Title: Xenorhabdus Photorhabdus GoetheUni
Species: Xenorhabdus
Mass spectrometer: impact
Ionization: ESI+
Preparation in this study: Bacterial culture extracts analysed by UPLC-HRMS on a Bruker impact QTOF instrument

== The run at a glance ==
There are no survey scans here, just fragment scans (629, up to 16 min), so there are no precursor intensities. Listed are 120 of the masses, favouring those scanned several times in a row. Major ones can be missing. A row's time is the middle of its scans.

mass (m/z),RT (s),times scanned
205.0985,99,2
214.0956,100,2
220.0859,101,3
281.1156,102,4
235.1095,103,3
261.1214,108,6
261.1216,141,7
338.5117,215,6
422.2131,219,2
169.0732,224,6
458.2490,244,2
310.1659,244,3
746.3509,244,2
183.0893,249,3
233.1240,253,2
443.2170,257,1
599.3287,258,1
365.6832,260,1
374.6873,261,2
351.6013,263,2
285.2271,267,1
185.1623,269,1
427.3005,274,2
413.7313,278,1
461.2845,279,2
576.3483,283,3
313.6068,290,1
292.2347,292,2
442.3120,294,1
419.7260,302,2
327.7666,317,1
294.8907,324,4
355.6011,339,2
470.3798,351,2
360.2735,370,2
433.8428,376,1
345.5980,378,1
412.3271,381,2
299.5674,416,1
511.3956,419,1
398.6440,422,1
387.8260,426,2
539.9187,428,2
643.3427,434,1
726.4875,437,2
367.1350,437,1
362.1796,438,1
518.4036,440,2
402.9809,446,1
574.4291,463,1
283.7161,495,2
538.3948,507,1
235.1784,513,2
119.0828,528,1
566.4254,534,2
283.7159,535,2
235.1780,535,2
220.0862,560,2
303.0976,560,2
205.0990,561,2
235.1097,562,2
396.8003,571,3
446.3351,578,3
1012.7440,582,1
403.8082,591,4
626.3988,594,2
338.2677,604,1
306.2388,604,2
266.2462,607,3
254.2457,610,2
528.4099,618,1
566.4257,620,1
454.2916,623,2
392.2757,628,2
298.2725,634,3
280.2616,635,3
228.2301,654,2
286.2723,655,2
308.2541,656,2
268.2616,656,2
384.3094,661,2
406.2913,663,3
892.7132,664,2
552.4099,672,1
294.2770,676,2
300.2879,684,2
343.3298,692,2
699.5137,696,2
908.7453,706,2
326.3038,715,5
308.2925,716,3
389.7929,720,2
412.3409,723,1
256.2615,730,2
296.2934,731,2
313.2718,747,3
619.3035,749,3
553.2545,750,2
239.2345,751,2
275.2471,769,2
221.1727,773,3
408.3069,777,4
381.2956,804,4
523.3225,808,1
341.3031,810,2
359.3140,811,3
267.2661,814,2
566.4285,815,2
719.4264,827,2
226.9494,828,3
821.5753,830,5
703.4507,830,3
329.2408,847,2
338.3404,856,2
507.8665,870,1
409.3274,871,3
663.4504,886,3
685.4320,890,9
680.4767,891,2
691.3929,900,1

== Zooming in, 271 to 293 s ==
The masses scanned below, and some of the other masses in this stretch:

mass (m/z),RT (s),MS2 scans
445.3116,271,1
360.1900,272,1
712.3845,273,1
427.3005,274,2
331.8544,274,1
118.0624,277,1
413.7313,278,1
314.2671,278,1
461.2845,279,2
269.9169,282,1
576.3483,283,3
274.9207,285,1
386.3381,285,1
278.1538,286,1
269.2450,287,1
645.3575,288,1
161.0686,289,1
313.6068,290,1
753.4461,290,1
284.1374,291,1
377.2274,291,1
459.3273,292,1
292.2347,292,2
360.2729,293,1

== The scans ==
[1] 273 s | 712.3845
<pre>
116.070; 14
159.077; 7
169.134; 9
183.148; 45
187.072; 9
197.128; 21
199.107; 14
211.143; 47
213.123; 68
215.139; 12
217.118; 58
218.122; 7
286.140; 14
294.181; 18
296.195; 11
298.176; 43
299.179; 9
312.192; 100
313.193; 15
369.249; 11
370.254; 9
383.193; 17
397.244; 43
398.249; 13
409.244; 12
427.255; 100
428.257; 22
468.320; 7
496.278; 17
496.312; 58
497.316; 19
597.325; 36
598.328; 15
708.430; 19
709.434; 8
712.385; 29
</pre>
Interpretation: Ion C32H54N7O11+, likely [M+H]+ of C32H53N7O11; structure open.
Peak assignments: 712.385: C32H54N7O11+ precursor; 211.143: C11H19N2O2+; 199.107: C9H15N2O3+; 197.128: C10H17N2O2+; 183.148: C10H19N2O+; 169.134: C9H17N2O+; 116.070: C5H10NO2+

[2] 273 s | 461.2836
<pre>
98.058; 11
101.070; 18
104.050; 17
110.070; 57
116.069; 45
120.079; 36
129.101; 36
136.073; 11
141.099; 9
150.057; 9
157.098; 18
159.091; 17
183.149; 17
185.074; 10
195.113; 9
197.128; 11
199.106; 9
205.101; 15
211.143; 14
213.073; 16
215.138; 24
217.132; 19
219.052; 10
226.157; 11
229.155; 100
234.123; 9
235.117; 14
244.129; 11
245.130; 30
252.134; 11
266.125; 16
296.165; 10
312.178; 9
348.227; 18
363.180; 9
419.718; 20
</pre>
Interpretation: Small ions: 116.069 C5H10NO2+, 101.070 C4H9N2O+. No formula scored well. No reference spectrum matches.

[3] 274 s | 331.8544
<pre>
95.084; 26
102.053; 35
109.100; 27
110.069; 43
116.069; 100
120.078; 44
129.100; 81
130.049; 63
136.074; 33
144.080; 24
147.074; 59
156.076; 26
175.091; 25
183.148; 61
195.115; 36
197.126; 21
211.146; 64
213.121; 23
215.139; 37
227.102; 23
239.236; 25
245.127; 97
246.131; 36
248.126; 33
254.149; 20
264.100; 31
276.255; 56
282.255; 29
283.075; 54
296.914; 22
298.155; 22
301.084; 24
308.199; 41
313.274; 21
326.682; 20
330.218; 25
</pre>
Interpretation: Small ions: 116.069 C5H10NO2+, 102.053 C4H8NO2+. No formula scored well. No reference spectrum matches.

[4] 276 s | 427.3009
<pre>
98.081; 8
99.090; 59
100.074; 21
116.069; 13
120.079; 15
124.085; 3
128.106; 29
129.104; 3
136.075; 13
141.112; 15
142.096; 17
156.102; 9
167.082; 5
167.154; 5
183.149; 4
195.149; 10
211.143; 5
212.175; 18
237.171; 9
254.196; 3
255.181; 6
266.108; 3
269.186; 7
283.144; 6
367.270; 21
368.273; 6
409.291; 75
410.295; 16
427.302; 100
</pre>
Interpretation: [M+H]+ of C20H38N6O4; probably leupeptin, CC(=O)NC(CC(C)C)C(=O)NC(CC(C)C)C(=O)NC(C=O)CCCNC(=N)N or a near isomer.
Peak assignments: 427.302: C20H39N6O4+ precursor; 409.291: C20H37N6O3+; 367.270: C19H35N4O3+; 254.196: C12H24N5O+; 237.171: C12H21N4O+; 211.143: C11H19N2O2+; 195.149: C11H19N2O+; 183.149: C10H19N2O+; 167.154: C10H19N2+; 167.082: C8H11N2O2+; 156.102: C8H14NO2+; 142.096: C6H12N3O+; 141.112: C6H13N4+; 136.075: C8H10NO+; 128.106: C7H14NO+; 124.085: C6H10N3+; 120.079: C8H10N+; 116.069: C5H10NO2+; 100.074: C5H10NO+; 99.090: C5H11N2+
Ranked candidates for C20H38N6O4 [M+H]+: leupeptin, CC(=O)NC(CC(C)C)C(=O)NC(CC(C)C)C(=O)NC(C=O)CCCNC(=N)N 0.24; Acetyl-leucyl-isoleucyl-argininal, CCC(C)C(NC(=O)C(CC(C)C)NC(C)=O)C(=O)NC(C=O)CCCNC(=N)N 0.03; other 0.73

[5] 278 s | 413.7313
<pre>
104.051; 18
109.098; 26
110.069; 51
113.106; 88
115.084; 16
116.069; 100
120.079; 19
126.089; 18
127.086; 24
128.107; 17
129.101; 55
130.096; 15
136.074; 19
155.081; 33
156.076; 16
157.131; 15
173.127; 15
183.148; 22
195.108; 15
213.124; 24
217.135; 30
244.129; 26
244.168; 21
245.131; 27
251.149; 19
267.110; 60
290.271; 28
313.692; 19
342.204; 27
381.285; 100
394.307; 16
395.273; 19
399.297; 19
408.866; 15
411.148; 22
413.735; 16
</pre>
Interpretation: Small ions: 116.069 C5H10NO2+, 115.084 C5H11N2O+, 113.106 C6H13N2+. No formula scored well. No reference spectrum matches.

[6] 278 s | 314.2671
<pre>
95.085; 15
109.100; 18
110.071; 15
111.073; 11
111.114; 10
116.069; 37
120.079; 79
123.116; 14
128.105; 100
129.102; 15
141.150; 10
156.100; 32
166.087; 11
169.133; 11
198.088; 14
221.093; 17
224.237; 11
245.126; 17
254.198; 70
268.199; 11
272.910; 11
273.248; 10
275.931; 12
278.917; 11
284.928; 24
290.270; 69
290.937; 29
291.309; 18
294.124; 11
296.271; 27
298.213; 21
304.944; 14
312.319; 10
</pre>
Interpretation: Ion C18H36NO3+, likely [M+H]+ of C18H35NO3; structure open.

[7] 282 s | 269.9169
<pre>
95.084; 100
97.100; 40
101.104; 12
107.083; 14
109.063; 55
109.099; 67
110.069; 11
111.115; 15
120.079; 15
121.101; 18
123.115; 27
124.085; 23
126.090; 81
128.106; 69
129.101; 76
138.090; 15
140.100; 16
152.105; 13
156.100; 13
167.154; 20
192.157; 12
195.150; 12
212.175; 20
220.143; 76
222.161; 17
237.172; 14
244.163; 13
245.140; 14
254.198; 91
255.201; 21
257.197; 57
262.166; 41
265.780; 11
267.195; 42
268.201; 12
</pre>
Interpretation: No formula scored well. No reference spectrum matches.

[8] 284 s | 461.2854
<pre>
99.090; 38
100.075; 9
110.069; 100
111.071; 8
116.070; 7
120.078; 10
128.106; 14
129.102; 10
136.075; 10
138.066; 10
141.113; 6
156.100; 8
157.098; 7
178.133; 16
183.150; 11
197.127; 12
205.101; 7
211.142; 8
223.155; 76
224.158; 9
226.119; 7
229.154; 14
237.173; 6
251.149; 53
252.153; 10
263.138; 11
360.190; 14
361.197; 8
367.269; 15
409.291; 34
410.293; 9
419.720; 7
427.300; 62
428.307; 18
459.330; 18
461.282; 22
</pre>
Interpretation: Small ions: 116.070 C5H10NO2+, 99.090 C5H11N2+. No formula scored well. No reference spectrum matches.

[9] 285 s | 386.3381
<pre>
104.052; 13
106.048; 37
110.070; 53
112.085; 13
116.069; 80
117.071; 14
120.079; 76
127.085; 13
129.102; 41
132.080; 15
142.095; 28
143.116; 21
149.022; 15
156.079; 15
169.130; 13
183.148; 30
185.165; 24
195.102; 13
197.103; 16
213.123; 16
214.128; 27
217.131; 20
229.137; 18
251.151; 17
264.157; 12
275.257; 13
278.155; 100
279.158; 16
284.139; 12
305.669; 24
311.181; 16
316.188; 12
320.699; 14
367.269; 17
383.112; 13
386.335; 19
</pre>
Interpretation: Small ions: 116.069 C5H10NO2+, 106.048 C3H8NO3+. No formula scored well. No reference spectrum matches.

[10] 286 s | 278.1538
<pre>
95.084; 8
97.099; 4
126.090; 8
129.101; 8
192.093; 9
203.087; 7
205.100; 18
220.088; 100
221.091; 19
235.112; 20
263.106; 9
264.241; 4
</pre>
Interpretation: Probably not a sample metabolite as such: calcium adduct ion, CaC15H26O2+.

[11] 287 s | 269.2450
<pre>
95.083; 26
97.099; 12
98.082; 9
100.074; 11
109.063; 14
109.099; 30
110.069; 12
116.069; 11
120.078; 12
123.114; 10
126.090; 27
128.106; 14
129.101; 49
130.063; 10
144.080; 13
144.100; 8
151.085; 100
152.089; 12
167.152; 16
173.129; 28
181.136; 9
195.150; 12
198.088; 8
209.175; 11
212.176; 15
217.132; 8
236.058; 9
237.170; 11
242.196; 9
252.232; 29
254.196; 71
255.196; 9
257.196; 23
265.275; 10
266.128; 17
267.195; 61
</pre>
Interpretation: Small ions: 97.099 C7H13+. No formula scored well. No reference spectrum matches.

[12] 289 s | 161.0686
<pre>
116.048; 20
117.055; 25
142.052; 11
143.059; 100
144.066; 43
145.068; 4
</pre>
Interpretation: C9H9N2O+ fits the precursor's mass; [M+H]+ of C9H8N2O. Structure not assigned.
Peak assignments: 143.059: C9H7N2+; 116.048: C8H6N+

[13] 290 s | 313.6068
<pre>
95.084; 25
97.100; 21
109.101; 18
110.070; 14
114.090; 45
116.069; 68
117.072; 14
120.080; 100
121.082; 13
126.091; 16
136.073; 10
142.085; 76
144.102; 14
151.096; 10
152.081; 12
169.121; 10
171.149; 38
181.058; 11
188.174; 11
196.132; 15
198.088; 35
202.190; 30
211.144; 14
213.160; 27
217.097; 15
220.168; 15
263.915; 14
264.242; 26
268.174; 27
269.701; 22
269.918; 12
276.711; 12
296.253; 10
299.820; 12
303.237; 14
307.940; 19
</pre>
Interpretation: Small ions: 109.101 C8H13+, 97.100 C7H13+. No formula scored well. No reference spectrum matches.

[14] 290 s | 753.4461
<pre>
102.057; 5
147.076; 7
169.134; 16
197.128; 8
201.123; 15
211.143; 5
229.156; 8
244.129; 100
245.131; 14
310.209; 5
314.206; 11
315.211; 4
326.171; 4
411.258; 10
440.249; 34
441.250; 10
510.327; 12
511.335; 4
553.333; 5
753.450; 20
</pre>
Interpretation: Ion C35H61N8O10+, likely [M+H]+ of C35H60N8O10; structure open.
Peak assignments: 753.450: C35H61N8O10+ precursor; 229.156: C16H21O+; 211.143: C11H19N2O2+; 201.123: C9H17N2O3+; 197.128: C10H17N2O2+; 169.134: C9H17N2O+; 147.076: C5H11N2O3+

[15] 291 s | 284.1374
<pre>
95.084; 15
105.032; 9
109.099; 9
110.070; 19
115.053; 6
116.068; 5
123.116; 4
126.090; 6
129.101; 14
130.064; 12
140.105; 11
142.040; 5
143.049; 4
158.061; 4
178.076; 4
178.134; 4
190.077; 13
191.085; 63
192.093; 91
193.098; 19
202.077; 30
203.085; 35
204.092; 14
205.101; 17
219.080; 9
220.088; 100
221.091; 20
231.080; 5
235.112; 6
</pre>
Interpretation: Probably not a sample metabolite as such: calcium adduct ion, CaC10H25N2O3Na+.

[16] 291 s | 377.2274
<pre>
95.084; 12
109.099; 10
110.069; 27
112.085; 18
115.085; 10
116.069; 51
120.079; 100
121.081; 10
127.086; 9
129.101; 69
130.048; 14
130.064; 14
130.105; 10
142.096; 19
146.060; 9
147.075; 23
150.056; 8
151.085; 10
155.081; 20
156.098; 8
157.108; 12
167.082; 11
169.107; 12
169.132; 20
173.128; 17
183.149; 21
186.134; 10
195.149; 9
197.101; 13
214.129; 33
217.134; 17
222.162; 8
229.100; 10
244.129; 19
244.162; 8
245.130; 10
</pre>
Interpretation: Small ions: 116.069 C5H10NO2+, 115.085 C5H11N2O+. No formula scored well. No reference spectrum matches.

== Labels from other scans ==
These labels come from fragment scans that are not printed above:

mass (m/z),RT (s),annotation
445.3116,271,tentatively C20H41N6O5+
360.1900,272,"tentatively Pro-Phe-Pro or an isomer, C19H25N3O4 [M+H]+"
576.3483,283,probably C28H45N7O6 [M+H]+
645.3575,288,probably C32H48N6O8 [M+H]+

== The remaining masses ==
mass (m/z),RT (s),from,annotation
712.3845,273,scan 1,probably C32H53N7O11 [M+H]+
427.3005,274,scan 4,"likely leupeptin or an isomer, C20H38N6O4 [M+H]+"
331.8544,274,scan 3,unknown
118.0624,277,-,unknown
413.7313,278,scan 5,unknown
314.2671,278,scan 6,probably C18H35NO3 [M+H]+
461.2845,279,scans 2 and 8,unknown
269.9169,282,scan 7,unknown
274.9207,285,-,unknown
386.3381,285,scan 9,unknown
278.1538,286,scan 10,probably a calcium adduct ion
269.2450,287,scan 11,unknown
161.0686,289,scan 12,probably C9H8N2O [M+H]+
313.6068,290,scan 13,unknown
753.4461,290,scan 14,probably C35H60N8O10 [M+H]+
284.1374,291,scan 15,probably a calcium adduct ion
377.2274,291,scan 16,unknown
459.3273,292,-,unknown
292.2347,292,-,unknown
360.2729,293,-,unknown